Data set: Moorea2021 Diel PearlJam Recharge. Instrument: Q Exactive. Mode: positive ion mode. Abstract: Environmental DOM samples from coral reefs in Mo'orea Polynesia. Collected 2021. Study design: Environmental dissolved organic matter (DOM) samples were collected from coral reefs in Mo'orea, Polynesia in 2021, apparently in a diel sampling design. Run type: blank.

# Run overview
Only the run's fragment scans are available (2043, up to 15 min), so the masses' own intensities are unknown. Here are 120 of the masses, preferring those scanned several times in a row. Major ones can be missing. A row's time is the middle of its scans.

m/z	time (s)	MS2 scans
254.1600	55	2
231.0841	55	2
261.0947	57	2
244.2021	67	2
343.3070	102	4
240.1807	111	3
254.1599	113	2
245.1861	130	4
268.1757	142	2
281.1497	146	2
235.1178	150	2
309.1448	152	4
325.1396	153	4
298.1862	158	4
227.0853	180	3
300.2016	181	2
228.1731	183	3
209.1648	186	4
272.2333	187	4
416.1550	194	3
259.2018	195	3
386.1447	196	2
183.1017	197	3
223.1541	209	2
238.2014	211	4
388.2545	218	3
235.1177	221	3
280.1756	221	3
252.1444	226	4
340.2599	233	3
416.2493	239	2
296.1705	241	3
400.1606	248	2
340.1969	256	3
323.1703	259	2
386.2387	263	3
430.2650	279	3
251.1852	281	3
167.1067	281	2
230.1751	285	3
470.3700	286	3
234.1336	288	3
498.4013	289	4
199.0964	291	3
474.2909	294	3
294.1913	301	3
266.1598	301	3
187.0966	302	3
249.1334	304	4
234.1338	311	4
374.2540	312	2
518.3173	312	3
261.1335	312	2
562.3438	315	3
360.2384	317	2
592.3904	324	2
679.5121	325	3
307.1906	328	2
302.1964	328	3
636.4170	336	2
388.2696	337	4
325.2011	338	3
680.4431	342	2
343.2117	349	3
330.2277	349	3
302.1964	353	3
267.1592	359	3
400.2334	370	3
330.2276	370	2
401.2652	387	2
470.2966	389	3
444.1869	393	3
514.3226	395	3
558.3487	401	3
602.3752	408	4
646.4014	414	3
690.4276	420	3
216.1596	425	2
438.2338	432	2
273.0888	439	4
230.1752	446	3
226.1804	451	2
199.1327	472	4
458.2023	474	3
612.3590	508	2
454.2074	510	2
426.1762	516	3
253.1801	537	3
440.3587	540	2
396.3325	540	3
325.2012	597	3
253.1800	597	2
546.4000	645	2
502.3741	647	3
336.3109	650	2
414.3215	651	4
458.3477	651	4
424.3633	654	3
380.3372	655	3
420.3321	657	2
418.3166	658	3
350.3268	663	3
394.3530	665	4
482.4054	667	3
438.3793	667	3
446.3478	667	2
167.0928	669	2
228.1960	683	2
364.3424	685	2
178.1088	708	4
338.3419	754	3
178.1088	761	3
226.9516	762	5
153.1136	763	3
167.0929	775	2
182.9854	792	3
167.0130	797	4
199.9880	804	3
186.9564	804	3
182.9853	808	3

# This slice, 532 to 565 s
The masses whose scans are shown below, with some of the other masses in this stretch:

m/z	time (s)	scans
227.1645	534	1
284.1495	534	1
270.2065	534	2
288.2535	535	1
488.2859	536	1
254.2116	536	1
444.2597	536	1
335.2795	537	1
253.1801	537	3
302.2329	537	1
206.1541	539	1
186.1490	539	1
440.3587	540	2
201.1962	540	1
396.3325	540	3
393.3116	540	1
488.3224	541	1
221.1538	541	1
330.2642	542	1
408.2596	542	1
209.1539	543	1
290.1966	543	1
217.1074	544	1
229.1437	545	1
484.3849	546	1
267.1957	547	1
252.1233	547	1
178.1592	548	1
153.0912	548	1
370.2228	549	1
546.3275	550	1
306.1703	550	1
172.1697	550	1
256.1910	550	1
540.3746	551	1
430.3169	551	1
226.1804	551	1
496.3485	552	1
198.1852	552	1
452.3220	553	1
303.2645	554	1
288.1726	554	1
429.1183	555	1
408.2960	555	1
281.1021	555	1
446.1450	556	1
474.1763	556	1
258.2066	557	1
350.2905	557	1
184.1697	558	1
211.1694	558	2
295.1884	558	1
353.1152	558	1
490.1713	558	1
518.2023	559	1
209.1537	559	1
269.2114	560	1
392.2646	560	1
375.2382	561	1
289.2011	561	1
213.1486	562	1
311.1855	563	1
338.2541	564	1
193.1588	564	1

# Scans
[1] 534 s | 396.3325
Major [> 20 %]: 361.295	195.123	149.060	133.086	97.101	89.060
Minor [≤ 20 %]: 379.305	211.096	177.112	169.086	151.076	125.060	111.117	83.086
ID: Fragments: 361.295 C20H41O5+, 195.123 C8H19O5+, 133.086 C6H13O3+, 89.060 C4H9O2+. C20H46NO6+; most likely C20H42O6 as [M+NH4]+. No structure assigned.
Structure candidates for C20H42O6 [M+NH4]+, most likely first:
0.23 CCCCCCCCCCC(O)COCCOCCOCCOCCO
0.06 OCCCCCCCCCCCCOCCOCCOCCOCCO
0.71 not listed

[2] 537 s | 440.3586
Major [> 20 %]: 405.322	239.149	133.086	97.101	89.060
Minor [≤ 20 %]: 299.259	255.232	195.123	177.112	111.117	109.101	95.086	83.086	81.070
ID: Fragments: 405.322 C22H45O6+, 239.149 C10H23O6+, 133.086 C6H13O3+, 89.060 C4H9O2+. C22H50NO7+; most likely C22H46O7 as [M+NH4]+. No structure assigned.

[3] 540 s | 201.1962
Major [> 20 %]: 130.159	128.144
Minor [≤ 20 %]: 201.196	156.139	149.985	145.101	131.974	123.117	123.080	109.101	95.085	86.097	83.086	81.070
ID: C11H25N2O+; most likely C11H24N2O as [M+H]+. No structure assigned.

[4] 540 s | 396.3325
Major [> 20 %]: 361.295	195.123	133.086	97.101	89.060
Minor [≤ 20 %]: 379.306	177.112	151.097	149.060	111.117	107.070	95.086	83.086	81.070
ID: Assigned product ions: 361.295 C20H41O5+, 195.123 C8H19O5+, 133.086 C6H13O3+, 111.117 C8H15+, 97.101 C7H13+, 89.060 C4H9O2+. C20H46NO6+; most likely C20H42O6 as [M+NH4]+. No structure assigned.
Structure candidates for C20H42O6 [M+NH4]+, most likely first:
0.23 CCCCCCCCCCC(O)COCCOCCOCCOCCO
0.06 OCCCCCCCCCCCCOCCOCCOCCOCCO
0.71 not listed

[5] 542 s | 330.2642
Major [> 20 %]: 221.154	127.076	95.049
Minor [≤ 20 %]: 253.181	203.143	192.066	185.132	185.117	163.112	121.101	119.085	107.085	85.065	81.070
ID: C18H36NO4+; most likely C18H32O4 as [M+NH4]+. No structure assigned.

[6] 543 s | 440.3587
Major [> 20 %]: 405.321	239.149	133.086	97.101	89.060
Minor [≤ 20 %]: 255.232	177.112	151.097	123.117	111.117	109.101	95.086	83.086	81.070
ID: C22H50NO7+; most likely C22H46O7 as [M+NH4]+. No structure assigned.

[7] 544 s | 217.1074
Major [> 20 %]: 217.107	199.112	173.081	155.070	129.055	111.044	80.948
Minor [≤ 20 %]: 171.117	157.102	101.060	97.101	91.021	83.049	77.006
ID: Assigned product ions: 173.081 C8H13O4+, 155.070 C8H11O3+. [M+H]+ of C10H16O5; a weak lead is Lactone G (AA-DEG), O=C1CCCCC(=O)OCCOCCO1 or something close to it.
Structure candidates for C10H16O5 [M+H]+, most likely first:
0.41 Lactone G (AA-DEG), O=C1CCCCC(=O)OCCOCCO1
0.59 not listed

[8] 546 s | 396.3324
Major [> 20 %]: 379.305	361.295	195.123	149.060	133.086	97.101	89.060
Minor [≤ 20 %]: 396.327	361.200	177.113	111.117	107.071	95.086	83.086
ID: C20H46NO6+; most likely C20H42O6 as [M+NH4]+. No structure assigned.
Structure candidates for C20H42O6 [M+NH4]+, most likely first:
0.23 CCCCCCCCCCC(O)COCCOCCOCCOCCO
0.06 OCCCCCCCCCCCCOCCOCCOCCOCCO
0.71 not listed

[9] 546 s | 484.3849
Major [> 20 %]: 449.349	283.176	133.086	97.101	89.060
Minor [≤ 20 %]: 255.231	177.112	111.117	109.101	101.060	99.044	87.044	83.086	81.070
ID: Peaks explained: 449.349 C24H49O7+, 133.086 C6H13O3+, 97.101 C7H13+, 89.060 C4H9O2+. C24H54NO8+; most likely C24H50O8 as [M+NH4]+. No structure assigned.
Structure candidates for C24H50O8 [M+NH4]+, most likely first:
0.48 CCCCCCCCCCC(O)COCCOCCOCCOCCOCCOCCO
0.04 OCCCCCCCCCCCCOCCOCCOCCOCCOCCOCCO
0.48 not listed

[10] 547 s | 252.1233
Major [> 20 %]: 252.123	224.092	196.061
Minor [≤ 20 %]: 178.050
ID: Likely CCOC(=O)c1cc(C(=O)OCC)c(C)nc1C (C13H17NO4, [M+H]+). Class: Pyridines and derivatives.
Structure candidates for C13H17NO4 [M+H]+, most likely first:
0.73 CCOC(=O)c1cc(C(=O)OCC)c(C)nc1C
0.08 diethyl 2-ethylpyridine-3,5-dicarboxylate, CCOC(=O)c1cnc(CC)c(C(=O)OCC)c1
0.19 not listed

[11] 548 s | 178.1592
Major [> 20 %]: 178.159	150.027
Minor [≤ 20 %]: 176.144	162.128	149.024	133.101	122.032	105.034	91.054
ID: Composition C12H20N+; not identified further.

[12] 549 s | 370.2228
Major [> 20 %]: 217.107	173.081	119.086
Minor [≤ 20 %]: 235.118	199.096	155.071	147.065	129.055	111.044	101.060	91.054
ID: Fragment formulas: 217.107 C10H17O5+, 119.086 C9H11+. Composition C19H32NO6+; not identified further.

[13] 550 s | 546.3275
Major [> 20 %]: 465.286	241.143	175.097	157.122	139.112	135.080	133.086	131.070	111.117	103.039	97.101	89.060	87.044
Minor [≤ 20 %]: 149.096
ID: C27H48NO10+; most likely C27H44O10 as [M+NH4]+. No structure assigned.

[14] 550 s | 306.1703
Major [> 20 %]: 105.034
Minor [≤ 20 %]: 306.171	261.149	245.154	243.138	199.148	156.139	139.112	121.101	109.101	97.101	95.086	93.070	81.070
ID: Composition C17H24NO4+; not identified further.

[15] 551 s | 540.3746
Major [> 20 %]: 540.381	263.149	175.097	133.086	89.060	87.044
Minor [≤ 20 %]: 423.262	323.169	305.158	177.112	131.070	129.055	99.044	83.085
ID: C26H54NO10+; most likely C26H50O10 as [M+NH4]+. No structure assigned.

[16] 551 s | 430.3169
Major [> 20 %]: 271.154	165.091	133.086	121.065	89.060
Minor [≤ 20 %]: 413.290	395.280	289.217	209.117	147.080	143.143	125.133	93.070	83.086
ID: Composition C23H44NO6+; not identified further.

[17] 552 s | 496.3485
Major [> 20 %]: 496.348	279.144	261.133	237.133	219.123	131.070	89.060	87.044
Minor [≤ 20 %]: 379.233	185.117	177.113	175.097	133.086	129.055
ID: C24H50NO9+; most likely C24H46O9 as [M+NH4]+. No structure assigned.

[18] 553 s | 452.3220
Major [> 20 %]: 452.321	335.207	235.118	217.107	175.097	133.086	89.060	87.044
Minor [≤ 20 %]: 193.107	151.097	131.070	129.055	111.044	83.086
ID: Fragments: 217.107 C10H17O5+, 175.097 C8H15O4+, 133.086 C6H13O3+. C22H46NO8+; most likely C22H42O8 as [M+NH4]+. No structure assigned.

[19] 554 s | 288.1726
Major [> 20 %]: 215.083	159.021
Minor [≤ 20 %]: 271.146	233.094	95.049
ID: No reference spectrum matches. Candidate ion formulas, none certain: C14H27NO3P+ 0.75; C15H27ClNO2+ 0.13; C19H23NNa+ 0.09. If right, neutral C14H26NO3P, [M+H]+. Assuming C14H27NO3P+: assigned product ions: 215.083 C10H16O3P+, 159.021 C6H8O3P+. Mass differences fit NH3 to 271.146.

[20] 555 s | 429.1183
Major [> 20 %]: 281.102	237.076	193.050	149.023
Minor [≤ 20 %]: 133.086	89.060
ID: Assigned ions: 281.102 C14H17O6+, 193.050 C10H9O4+, 149.023 C8H5O3+. Best ion formula, uncertain: C22H21O9+. Class: Carboxylic acids and derivatives.

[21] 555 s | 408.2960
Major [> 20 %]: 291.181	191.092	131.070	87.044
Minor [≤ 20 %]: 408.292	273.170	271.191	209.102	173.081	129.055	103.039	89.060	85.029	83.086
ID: Assigned ions: 191.092 C8H15O5+, 87.044 C4H7O2+. C20H42NO7+; most likely C20H38O7 as [M+NH4]+. No structure assigned.

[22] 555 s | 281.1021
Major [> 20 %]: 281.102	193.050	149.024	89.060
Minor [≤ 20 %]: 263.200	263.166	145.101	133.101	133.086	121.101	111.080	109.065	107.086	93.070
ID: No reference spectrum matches. Candidate ion formulas, none certain: C14H17O6+ 0.84. If right, neutral C14H16O6, [M+H]+. Small ions: 133.101 C10H13+, 133.086 C6H13O3+, 121.101 C9H13+, 109.065 C7H9O+, 89.060 C4H9O2+.

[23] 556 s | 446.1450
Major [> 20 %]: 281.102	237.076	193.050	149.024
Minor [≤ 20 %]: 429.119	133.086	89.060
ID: Fragments: 281.102 C14H17O6+, 237.076 C12H13O5+, 193.050 C10H9O4+, 149.024 C8H5O3+. Composition C22H24NO9+; not identified further. Class: Carboxylic acids and derivatives.

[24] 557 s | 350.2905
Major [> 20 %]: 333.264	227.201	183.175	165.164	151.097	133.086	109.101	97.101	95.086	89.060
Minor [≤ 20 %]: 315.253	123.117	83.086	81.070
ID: Fragment formulas: 333.264 C18H37O5+, 183.175 C12H23O+, 165.164 C12H21+, 151.097 C6H15O4+, 109.101 C8H13+, 95.086 C7H11+. C18H40NO5+; most likely C18H36O5 as [M+NH4]+. No structure assigned.

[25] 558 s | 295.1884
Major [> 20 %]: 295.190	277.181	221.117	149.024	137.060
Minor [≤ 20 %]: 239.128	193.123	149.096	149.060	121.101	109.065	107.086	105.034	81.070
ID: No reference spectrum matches. No confident formula. Small ions: 81.070 C6H9+.

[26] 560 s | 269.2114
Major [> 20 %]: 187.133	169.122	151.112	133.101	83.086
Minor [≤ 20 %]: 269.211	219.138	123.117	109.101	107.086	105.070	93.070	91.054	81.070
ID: Assigned product ions: 151.112 C10H15O+, 133.101 C10H13+, 83.086 C6H11+. Composition C16H29O3+; not identified further.

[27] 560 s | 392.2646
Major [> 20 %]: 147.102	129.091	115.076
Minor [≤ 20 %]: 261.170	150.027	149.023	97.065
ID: C19H38NO7+; most likely C19H34O7 as [M+NH4]+. No structure assigned.

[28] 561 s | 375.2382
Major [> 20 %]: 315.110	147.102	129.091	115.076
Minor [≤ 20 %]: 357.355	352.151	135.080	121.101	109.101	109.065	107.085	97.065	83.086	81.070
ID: Elutes with scan 27, and the two masses fit one molecule, C19H34O7, as [M+NH4]+ there and [M+H]+ here. The ion is then C19H35O7+.

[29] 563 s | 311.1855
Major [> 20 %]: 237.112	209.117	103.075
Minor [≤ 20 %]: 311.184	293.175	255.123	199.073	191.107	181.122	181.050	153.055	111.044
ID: Best ion formula, uncertain: C17H27O5+.

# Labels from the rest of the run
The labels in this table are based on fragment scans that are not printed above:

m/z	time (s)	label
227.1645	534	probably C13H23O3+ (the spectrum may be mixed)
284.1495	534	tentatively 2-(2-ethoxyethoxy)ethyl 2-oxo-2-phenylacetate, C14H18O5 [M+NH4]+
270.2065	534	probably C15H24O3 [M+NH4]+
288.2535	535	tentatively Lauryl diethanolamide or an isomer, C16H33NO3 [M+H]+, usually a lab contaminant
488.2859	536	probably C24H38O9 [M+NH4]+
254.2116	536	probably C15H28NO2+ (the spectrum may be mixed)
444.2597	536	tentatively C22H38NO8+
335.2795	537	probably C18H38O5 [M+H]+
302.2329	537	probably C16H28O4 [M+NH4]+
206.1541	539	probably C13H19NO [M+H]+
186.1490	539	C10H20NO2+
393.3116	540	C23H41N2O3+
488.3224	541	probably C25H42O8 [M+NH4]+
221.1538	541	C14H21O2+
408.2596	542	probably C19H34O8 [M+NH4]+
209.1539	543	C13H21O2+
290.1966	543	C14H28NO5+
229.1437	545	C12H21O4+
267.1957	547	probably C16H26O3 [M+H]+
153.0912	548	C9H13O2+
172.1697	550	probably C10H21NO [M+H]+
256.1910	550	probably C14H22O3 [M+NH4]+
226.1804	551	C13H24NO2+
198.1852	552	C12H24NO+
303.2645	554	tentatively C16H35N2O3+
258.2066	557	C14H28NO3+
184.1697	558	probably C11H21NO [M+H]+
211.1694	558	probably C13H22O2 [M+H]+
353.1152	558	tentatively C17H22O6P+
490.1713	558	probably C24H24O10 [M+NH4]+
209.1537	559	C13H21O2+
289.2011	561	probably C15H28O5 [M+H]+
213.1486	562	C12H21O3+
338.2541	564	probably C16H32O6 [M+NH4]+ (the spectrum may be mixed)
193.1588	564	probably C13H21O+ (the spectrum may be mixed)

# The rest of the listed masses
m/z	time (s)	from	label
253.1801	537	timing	probably [M+H]+ of the molecule that gives 270.2065 (C15H24O3)
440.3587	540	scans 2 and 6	probably C22H46O7 [M+NH4]+
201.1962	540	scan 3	probably C11H24N2O [M+H]+
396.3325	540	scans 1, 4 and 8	probably C20H42O6 [M+NH4]+
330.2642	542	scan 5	probably C18H32O4 [M+NH4]+
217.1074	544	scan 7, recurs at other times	tentatively Lactone G (AA-DEG) or an isomer, C10H16O5 [M+H]+, usually a lab contaminant (perhaps background, or a peak's tail)
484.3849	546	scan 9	probably C24H50O8 [M+NH4]+
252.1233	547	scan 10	likely CCOC(=O)c1cc(C(=O)OCC)c(C)nc1C, C13H17NO4 [M+H]+
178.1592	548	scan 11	probably C12H20N+
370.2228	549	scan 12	C19H32NO6+
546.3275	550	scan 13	probably C27H44O10 [M+NH4]+
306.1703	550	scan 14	C17H24NO4+
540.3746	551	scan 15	probably C26H50O10 [M+NH4]+
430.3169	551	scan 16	C23H44NO6+
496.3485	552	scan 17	probably C24H46O9 [M+NH4]+
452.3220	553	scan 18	probably C22H42O8 [M+NH4]+
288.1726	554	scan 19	unassigned
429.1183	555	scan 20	tentatively C22H21O9+
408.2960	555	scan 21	probably C20H38O7 [M+NH4]+
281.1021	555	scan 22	unassigned
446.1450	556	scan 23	C22H24NO9+
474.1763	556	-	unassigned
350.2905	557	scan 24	probably C18H36O5 [M+NH4]+
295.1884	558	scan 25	unassigned
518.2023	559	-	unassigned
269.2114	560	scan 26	C16H29O3+
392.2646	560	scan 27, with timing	probably [M+NH4]+ of the molecule that gives 375.2382 (C19H34O7)
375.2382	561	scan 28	probably C19H34O7 [M+H]+
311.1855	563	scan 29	tentatively C17H27O5+

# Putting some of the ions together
- At 534 s, 2 masses probably come from one molecule, C15H24O3: 270.2065 [M+NH4]+ and 253.1801 [M+H]+.
- At 561 s, 2 masses probably come from one molecule, C19H34O7: 375.2382 [M+H]+ and 392.2646 [M+NH4]+.